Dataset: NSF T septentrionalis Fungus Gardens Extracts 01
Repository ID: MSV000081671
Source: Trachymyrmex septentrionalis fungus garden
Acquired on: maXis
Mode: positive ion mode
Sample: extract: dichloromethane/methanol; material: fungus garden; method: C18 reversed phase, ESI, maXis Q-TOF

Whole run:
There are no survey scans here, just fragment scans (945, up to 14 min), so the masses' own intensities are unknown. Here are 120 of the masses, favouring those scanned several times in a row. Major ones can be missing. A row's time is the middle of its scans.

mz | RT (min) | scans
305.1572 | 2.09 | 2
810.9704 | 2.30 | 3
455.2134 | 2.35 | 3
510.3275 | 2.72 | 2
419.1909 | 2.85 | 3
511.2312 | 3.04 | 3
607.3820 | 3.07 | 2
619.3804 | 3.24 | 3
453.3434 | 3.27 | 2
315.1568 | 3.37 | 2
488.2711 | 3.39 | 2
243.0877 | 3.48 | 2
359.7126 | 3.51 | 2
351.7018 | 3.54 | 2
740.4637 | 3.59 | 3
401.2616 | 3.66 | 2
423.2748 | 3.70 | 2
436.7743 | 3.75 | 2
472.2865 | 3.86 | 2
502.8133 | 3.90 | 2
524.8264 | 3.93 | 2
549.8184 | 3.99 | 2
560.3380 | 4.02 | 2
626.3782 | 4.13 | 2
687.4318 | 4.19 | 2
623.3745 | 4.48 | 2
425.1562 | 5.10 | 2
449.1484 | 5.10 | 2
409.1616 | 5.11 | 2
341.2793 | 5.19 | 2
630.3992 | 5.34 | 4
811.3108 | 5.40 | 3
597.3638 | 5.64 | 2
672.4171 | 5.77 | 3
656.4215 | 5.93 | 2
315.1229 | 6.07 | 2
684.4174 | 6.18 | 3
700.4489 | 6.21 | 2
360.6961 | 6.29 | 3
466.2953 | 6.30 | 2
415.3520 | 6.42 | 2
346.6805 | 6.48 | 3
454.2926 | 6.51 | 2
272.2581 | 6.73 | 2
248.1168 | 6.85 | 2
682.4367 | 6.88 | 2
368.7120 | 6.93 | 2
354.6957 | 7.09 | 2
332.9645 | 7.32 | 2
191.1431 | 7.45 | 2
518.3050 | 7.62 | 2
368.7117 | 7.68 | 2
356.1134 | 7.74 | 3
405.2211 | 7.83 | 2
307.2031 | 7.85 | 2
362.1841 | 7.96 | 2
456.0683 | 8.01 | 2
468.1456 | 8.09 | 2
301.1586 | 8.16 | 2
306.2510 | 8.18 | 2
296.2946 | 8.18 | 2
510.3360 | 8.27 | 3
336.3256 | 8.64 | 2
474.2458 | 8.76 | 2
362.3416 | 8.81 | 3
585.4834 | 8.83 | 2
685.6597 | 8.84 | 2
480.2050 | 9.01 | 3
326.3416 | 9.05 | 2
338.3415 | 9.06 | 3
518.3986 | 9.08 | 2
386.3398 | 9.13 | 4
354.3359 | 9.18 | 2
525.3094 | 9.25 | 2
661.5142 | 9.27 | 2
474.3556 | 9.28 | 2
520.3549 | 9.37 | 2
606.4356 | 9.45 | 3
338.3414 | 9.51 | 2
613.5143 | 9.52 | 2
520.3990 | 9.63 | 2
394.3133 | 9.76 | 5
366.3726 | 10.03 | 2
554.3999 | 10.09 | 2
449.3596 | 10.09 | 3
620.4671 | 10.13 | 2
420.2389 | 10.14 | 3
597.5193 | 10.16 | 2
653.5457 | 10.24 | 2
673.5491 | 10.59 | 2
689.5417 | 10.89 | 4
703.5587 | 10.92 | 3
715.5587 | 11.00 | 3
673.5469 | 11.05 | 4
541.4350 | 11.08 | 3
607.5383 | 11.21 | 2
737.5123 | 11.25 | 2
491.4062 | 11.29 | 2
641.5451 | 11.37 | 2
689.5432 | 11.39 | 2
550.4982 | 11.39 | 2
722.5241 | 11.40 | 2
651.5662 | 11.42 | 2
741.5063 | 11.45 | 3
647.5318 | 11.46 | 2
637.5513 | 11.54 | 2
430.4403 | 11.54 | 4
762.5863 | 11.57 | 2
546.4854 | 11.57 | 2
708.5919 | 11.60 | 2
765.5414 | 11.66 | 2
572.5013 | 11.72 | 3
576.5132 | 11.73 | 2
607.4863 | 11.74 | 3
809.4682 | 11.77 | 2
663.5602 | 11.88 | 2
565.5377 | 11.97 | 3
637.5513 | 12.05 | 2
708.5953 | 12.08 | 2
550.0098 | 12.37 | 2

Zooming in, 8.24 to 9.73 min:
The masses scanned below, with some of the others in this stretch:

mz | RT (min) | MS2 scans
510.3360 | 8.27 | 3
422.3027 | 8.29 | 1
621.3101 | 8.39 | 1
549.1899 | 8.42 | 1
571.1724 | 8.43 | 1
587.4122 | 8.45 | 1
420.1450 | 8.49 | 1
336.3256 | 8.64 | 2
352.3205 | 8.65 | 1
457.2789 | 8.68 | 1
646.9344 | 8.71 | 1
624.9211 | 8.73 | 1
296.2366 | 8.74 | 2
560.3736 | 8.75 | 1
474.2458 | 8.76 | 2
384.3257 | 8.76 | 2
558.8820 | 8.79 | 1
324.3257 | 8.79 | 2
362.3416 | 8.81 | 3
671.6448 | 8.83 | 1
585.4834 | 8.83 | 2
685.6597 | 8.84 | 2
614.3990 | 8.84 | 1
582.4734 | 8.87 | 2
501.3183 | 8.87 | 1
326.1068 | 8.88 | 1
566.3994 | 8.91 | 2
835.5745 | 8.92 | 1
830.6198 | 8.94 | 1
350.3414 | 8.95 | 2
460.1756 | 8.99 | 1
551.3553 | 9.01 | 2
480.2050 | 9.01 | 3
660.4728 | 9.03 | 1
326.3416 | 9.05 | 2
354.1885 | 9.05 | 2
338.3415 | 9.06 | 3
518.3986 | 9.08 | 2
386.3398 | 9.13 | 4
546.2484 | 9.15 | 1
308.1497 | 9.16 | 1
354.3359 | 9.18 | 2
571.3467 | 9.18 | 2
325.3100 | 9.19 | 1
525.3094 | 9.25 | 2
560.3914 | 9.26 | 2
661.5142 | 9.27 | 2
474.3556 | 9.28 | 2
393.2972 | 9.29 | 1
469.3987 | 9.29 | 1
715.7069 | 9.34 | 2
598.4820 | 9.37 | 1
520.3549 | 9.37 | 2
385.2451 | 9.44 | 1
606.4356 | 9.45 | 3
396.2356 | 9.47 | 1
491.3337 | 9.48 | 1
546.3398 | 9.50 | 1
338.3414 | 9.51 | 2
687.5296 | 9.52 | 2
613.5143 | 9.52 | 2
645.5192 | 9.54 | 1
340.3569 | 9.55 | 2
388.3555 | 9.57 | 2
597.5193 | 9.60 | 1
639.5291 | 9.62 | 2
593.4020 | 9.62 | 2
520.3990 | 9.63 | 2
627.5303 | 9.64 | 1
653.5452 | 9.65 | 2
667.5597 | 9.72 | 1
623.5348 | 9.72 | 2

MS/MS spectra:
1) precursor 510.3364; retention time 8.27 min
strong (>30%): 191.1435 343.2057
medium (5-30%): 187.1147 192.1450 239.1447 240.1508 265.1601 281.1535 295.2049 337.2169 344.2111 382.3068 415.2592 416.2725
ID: Ion C35H44NO2+, likely [M+NH4]+ of C35H40O2; structure open. Confidence 0.82.
Fragment ions: m/z 343.2057 C25H27O+ | m/z 337.2169 C23H29O2+ | m/z 295.2049 C21H27O+ | m/z 281.1535 C19H21O2+ | m/z 191.1435 C13H19O+

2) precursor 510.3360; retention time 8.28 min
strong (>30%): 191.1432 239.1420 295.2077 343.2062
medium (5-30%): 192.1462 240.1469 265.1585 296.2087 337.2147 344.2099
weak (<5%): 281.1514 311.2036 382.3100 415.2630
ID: Ion C35H44NO2+, likely [M+NH4]+ of C35H40O2; structure open. Confidence 0.70.
Fragment ions: m/z 415.2630 C29H35O2+ | m/z 343.2062 C25H27O+ | m/z 337.2147 C23H29O2+ | m/z 265.1585 C19H21O+ | m/z 239.1420 C17H19O+ | m/z 191.1432 C13H19O+

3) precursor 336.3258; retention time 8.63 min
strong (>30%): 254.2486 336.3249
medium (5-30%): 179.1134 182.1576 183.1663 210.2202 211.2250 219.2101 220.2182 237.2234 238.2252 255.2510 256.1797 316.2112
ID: Ion formula probably C22H42NO+.

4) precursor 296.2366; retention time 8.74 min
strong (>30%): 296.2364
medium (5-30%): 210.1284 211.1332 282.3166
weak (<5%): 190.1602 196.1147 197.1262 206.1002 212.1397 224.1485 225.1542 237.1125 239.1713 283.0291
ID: Ion formula probably C21H30N+. A better scan would help confirm this. Confidence 0.87.
Fragment ions: m/z 296.2364 C21H30N+ precursor | m/z 210.1284 C15H16N+

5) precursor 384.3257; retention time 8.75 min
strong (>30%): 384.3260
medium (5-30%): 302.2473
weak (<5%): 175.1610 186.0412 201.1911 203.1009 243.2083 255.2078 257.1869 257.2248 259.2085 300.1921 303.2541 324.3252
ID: Ion formula probably C26H42NO+. Confidence 0.89.
Fragment ions: m/z 384.3260 C26H42NO+ precursor | m/z 303.2541 C20H33NO+• | m/z 302.2473 C20H32NO+
Chance of each structure for C26H41NO [M+H]+: 2-cyclododecyl-6-(cyclohexyliminomethyl)-4-methylphenol, Cc1cc(C=NC2CCCCC2)c(O)c(C2CCCCCCCCCCC2)c1 0.05 | 6-cyclododecyl-2-(cyclohexyliminomethyl)-3-methylphenol, Cc1ccc(C2CCCCCCCCCCC2)c(O)c1C=NC1CCCCC1 0.05 | other 0.90

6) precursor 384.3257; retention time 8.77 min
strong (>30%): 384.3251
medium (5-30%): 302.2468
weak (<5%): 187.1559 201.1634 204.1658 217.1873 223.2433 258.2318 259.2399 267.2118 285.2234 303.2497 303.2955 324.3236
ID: Ion formula C26H42NO+; adduct and structure open. Confidence 0.91.
Fragment ions: m/z 384.3251 C26H42NO+ precursor | m/z 302.2468 C20H32NO+ | m/z 201.1634 C15H21+

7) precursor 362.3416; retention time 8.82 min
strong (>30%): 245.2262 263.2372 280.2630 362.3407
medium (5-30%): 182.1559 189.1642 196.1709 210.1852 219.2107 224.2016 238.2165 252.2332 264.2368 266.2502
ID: Tentatively the lipid FA 18:2 amide of cyclohexylamine (C24H43NO, [M+H]+). Confidence 0.52.
Fragment ions: m/z 362.3407 C24H44NO+ precursor | m/z 280.2630 C18H34NO+ | m/z 263.2372 C18H31O+ | m/z 245.2262 C18H29+ | m/z 238.2165 C15H28NO+ | m/z 224.2016 C14H26NO+ | m/z 219.2107 C16H27+ | m/z 210.1852 C13H24NO+ | m/z 189.1642 C14H21+

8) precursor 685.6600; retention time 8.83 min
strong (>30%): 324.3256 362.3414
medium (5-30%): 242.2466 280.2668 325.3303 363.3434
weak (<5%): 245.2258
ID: Ranked ion formulas (unconfirmed): C45H85N2O2+, score 0.66. Assuming C45H85N2O2+: fragments: 362.3414 C24H44NO+, 324.3256 C21H42NO+, 245.2258 C18H29+, 242.2466 C15H32NO+.

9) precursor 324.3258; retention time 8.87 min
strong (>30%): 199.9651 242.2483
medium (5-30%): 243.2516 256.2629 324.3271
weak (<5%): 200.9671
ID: Ion C21H42NO+, likely [M+H]+ of C21H41NO; structure open. Confidence 0.81.
Fragment ions: m/z 324.3271 C21H42NO+ precursor | m/z 256.2629 C16H34NO+ | m/z 242.2483 C15H32NO+
Chance of each structure for C21H41NO [M+H]+: CCCCCCCCCCCCCCC(=O)NC1CCCCC1 (in silico) 0.15 | other 0.85

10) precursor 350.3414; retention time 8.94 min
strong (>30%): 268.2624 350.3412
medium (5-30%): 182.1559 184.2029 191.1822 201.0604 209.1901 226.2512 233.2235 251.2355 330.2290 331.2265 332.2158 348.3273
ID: Ion formula probably C23H44NO+.

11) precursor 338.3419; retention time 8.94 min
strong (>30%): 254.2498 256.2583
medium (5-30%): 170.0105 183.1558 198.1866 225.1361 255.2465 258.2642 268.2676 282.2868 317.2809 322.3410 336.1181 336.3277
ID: Ion formula C22H44NO+; adduct and structure open. A better scan would help confirm this. Much of the strong signal is not assigned to this ion.

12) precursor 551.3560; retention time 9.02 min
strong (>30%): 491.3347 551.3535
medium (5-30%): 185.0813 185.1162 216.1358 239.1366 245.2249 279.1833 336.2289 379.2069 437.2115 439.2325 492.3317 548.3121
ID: Ion formula probably C29H52NaO8+. A better scan would help confirm this.

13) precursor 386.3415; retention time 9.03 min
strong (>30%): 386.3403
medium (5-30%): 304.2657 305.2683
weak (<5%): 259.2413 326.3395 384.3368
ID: Ion formula probably C26H44NO+. A better scan would help confirm this.

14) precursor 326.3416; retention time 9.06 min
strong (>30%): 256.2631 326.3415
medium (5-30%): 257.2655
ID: Ion C21H44NO+, likely [M+H]+ of C21H43NO; structure open. Confidence 0.99. Class: Fatty Acyls.
Fragment ions: m/z 326.3415 C21H44NO+ precursor | m/z 256.2631 C16H34NO+
Chance of each structure for C21H43NO [M+H]+: amylamine-C16:0, CCCCCCCCCCCCCCCC(=O)NCCCCC 0.16 | N-(3-methylbutyl)hexadecanamide, CCCCCCCCCCCCCCCC(=O)NCCC(C)C 0.10 | CCCCCCCCCCCCCCCC(=O)NCC(C)CC (in silico) 0.06 | other 0.68

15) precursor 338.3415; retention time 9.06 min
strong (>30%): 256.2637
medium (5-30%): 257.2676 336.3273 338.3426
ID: Likely N-cyclohexylhexadecanamide, CCCCCCCCCCCCCCCC(=O)NC1CCCCC1 or a close isomer (C22H43NO, [M+H]+). Confidence 0.74. Class: Fatty Acyls.
Fragment ions: m/z 338.3426 C22H44NO+ precursor | m/z 256.2637 C16H34NO+

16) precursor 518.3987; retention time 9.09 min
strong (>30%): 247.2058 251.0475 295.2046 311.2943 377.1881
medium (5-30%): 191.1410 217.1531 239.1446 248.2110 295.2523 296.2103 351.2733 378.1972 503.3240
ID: Ion formula C35H52NO2+; adduct and structure open. A better scan would help confirm this.

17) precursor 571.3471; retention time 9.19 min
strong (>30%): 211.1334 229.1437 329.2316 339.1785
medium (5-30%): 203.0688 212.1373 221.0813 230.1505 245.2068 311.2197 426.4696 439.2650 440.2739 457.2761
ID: Ion formula probably C30H51O10+. A better scan would help confirm this. Confidence 0.77.
Fragment ions: m/z 339.1785 C18H27O6+ | m/z 329.2316 C18H33O5+ | m/z 229.1437 C12H21O4+ | m/z 221.0813 C12H13O4+ | m/z 211.1334 C12H19O3+

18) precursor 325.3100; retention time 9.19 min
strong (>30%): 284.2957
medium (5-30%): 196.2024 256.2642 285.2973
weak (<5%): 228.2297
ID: Ion formula probably C21H41O2+. The call may need more than this one scan. Much of the strong signal is not assigned to this ion.

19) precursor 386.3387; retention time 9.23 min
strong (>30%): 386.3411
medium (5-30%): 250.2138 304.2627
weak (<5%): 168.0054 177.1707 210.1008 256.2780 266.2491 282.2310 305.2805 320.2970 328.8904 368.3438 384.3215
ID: Ion formula probably C24H45NNaO+. This ion alone may not settle the call.

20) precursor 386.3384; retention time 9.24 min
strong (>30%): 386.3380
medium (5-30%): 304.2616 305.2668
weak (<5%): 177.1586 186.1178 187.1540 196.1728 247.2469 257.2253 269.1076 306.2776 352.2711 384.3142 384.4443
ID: Ion formula probably C24H45NNaO+. This ion alone may not settle the call.

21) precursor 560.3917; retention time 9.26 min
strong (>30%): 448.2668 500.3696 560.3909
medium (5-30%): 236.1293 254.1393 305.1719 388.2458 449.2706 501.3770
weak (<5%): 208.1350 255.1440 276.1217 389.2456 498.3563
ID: Ion C31H55NNaO6+, likely [M+Na]+ of C31H55NO6; structure open. Confidence 0.83.
Fragment ions: m/z 560.3909 C31H55NNaO6+ precursor | m/z 501.3770 C29H52NNaO4+• | m/z 500.3696 C29H51NNaO4+ | m/z 448.2668 C23H39NNaO6+ | m/z 388.2458 C21H35NNaO4+ | m/z 305.1719 C16H26NaO4+ | m/z 254.1393 C13H20NO4+

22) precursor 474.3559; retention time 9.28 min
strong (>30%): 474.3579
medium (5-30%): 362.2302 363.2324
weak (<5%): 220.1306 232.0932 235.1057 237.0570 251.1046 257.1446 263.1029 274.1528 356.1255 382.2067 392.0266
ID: Ion formula probably C29H48NO4+. A better scan would help confirm this.

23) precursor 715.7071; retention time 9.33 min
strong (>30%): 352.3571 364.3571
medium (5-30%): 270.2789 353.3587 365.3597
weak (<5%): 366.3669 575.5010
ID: Ranked ion formulas (unconfirmed): C47H91N2O2+, score 0.21.

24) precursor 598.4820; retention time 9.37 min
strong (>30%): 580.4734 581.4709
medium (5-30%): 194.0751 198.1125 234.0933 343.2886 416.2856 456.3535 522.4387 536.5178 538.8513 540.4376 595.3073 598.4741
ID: Ion formula probably C38H64NO4+. Confidence 0.89.
Fragment ions: m/z 580.4734 C38H62NO3+ | m/z 198.1125 C10H16NO3+

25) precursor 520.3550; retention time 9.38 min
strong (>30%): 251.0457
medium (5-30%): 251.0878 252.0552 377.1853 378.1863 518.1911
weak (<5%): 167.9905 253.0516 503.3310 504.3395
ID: Ion formula probably C30H51NO4P+. Confidence 0.57.
Fragment ions: m/z 252.0552 C12H13O4P+• | m/z 251.0457 C12H12O4P+
Chance of each structure for C30H47O4P [M+NH4]+: bis(4-nonylphenyl) hydrogen phosphate, CCCCCCCCCc1ccc(OP(=O)(O)Oc2ccc(CCCCCCCCC)cc2)cc1 0.37 | bis(2-nonylphenyl) hydrogen phosphate, CCCCCCCCCc1ccccc1OP(=O)(O)Oc1ccccc1CCCCCCCCC 0.03 | other 0.60

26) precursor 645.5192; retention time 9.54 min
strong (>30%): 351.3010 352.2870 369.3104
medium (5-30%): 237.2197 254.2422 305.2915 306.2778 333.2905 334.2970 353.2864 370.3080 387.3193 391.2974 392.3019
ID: Ion C39H69N2O5+, likely [M+H]+ of C39H68N2O5; structure open. Confidence 0.71.
Fragment ions: m/z 369.3104 C21H41N2O3+ | m/z 352.2870 C24H36N2+• | m/z 351.3010 C21H39N2O2+ | m/z 334.2970 C21H38N2O+• | m/z 333.2905 C21H37N2O+ | m/z 306.2778 C20H36NO+
Chance of each structure for C39H68N2O5 [M+H]+: CCC=CCC=CCC=CCC=CCCCCC(=O)OC(CCCCCCCC)CCCCCCC(=O)NC(CCCN)C(=O)O 0.20 | other 0.80

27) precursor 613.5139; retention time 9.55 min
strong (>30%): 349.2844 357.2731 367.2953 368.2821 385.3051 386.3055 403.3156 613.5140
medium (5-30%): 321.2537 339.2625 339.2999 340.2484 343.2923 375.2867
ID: Ranked ion formulas (unconfirmed): C35H69N2O6+, score 0.80. Top candidate: [M+H]+ of C35H68N2O6. Assuming C35H69N2O6+: fragments: 403.3156 C21H43N2O5+, 385.3051 C21H41N2O4+, 375.2867 C19H39N2O5+, 367.2953 C21H39N2O3+, 357.2731 C19H37N2O4+, 340.2484 C19H34NO4+, 339.2999 C20H39N2O2+, 339.2625 C19H35N2O3+, 321.2537 C19H33N2O2+.

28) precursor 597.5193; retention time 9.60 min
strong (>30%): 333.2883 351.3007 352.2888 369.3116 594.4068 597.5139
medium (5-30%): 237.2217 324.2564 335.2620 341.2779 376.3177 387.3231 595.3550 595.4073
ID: Ion C35H69N2O5+, likely [M+H]+ of C35H68N2O5; structure open. Confidence 0.92.
Fragment ions: m/z 597.5139 C35H69N2O5+ precursor | m/z 387.3231 C21H43N2O4+ | m/z 369.3116 C21H41N2O3+ | m/z 351.3007 C21H39N2O2+ | m/z 341.2779 C19H37N2O3+ | m/z 324.2564 C22H32N2+• | m/z 237.2217 C16H29O+

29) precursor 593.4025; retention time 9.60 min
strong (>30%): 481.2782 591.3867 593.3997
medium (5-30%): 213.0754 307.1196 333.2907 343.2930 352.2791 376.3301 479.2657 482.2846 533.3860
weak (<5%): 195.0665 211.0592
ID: Ion formula probably C32H58NaO8+. A better scan would help confirm this.

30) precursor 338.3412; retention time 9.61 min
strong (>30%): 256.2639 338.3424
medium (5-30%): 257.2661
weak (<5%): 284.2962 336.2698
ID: [M+H]+ of C22H43NO; a weak lead is N-cyclohexylhexadecanamide, CCCCCCCCCCCCCCCC(=O)NC1CCCCC1 or something close to it. A better scan would help confirm this. Confidence 0.67.
Fragment ions: m/z 338.3424 C22H44NO+ precursor | m/z 256.2639 C16H34NO+

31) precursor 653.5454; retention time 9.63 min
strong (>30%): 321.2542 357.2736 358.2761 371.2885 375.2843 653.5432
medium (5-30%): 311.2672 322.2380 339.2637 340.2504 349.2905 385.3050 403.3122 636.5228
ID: Ranked ion formulas (unconfirmed): C38H73N2O6+, score 0.81. Top candidate: [M+H]+ of C38H72N2O6. Assuming C38H73N2O6+: peaks explained: 385.3050 C21H41N2O4+, 375.2843 C19H39N2O5+, 371.2885 C20H39N2O4+, 357.2736 C19H37N2O4+, 339.2637 C19H35N2O3+, 322.2380 C19H32NO3+, 321.2542 C19H33N2O2+.

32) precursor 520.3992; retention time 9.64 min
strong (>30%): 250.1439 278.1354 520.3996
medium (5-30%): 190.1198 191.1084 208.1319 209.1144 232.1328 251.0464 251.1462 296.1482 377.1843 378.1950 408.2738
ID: Ion formula probably C31H54NO5+. A better scan would help confirm this. Confidence 0.79.
Fragment ions: m/z 520.3996 C31H54NO5+ precursor | m/z 408.2738 C23H38NO5+ | m/z 296.1482 C15H22NO5+ | m/z 250.1439 C14H20NO3+ | m/z 232.1328 C14H18NO2+

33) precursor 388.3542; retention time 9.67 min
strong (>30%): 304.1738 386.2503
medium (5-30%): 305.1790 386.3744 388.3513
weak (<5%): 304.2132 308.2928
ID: Ion formula C24H47NNaO+; adduct and structure open. This ion alone may not settle the call. Much of the strong signal is not assigned to this ion.

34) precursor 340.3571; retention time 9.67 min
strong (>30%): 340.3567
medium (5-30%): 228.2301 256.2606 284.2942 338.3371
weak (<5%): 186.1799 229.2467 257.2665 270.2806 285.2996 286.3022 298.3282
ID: Ion formula C22H46NO+; adduct and structure open. A better scan would help confirm this.

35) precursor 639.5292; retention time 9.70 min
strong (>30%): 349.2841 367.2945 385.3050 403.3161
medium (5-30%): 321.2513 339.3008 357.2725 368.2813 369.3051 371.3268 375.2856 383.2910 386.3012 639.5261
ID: Ranked ion formulas (unconfirmed): C37H71N2O6+, score 0.23.

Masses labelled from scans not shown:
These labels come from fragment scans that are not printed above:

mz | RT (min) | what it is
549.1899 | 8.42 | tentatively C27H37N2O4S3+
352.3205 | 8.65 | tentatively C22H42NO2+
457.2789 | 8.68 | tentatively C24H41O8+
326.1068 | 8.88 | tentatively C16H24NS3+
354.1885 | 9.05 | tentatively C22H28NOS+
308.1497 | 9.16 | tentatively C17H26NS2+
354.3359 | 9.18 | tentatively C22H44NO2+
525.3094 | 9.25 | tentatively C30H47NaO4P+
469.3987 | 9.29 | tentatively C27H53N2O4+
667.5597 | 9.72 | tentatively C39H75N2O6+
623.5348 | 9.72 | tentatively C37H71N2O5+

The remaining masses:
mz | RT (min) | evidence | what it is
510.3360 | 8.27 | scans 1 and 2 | probably C35H40O2 [M+NH4]+
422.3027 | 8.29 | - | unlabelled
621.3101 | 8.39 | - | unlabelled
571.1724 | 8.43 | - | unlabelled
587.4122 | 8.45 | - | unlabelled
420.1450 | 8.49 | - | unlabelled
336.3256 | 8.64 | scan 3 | tentatively C22H42NO+
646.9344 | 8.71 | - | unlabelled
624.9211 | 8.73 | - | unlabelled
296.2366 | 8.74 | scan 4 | tentatively C21H30N+
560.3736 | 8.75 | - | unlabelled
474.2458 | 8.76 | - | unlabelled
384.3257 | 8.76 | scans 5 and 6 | tentatively C26H42NO+
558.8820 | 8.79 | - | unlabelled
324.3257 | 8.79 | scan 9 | probably C21H41NO [M+H]+
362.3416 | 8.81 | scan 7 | tentatively FA 18:2 amide of cyclohexylamine, C24H43NO [M+H]+
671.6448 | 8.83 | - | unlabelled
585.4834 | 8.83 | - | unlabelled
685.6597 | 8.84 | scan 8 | unlabelled
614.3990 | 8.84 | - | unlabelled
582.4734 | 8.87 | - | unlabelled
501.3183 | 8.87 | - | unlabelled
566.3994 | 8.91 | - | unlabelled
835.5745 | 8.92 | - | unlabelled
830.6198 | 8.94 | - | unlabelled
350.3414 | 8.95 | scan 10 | tentatively C23H44NO+
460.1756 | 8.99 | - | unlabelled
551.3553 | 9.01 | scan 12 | tentatively C29H52NaO8+
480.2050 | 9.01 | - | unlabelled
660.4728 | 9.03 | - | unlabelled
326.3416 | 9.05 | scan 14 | probably C21H43NO [M+H]+
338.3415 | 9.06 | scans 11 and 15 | likely N-cyclohexylhexadecanamide or an isomer, C22H43NO [M+H]+, usually a lab contaminant
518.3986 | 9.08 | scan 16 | probably C35H52NO2+
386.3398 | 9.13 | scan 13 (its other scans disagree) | tentatively C26H44NO+
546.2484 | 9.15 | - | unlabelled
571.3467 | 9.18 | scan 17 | tentatively C30H51O10+
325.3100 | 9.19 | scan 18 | tentatively C21H41O2+ (the spectrum may be mixed)
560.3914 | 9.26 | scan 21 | probably C31H55NO6 [M+Na]+
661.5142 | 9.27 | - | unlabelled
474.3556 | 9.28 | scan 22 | tentatively C29H48NO4+
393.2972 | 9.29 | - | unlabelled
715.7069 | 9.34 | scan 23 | unlabelled
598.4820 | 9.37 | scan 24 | tentatively C38H64NO4+
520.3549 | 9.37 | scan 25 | tentatively C30H51NO4P+
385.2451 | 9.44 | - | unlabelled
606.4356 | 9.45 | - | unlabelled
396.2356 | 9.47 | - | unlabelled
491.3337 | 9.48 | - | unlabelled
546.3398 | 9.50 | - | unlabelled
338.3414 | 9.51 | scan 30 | tentatively N-cyclohexylhexadecanamide or an isomer, C22H43NO [M+H]+, usually a lab contaminant
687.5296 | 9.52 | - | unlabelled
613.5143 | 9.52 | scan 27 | unlabelled
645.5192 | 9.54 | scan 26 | probably C39H68N2O5 [M+H]+
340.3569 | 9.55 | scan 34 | probably C22H46NO+
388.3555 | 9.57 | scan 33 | probably C24H47NNaO+ (the spectrum may be mixed)
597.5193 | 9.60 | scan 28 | probably C35H68N2O5 [M+H]+
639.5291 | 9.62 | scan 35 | unlabelled
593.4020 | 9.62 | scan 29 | tentatively C32H58NaO8+
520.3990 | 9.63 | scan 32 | tentatively C31H54NO5+
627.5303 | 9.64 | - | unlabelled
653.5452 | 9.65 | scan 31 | unlabelled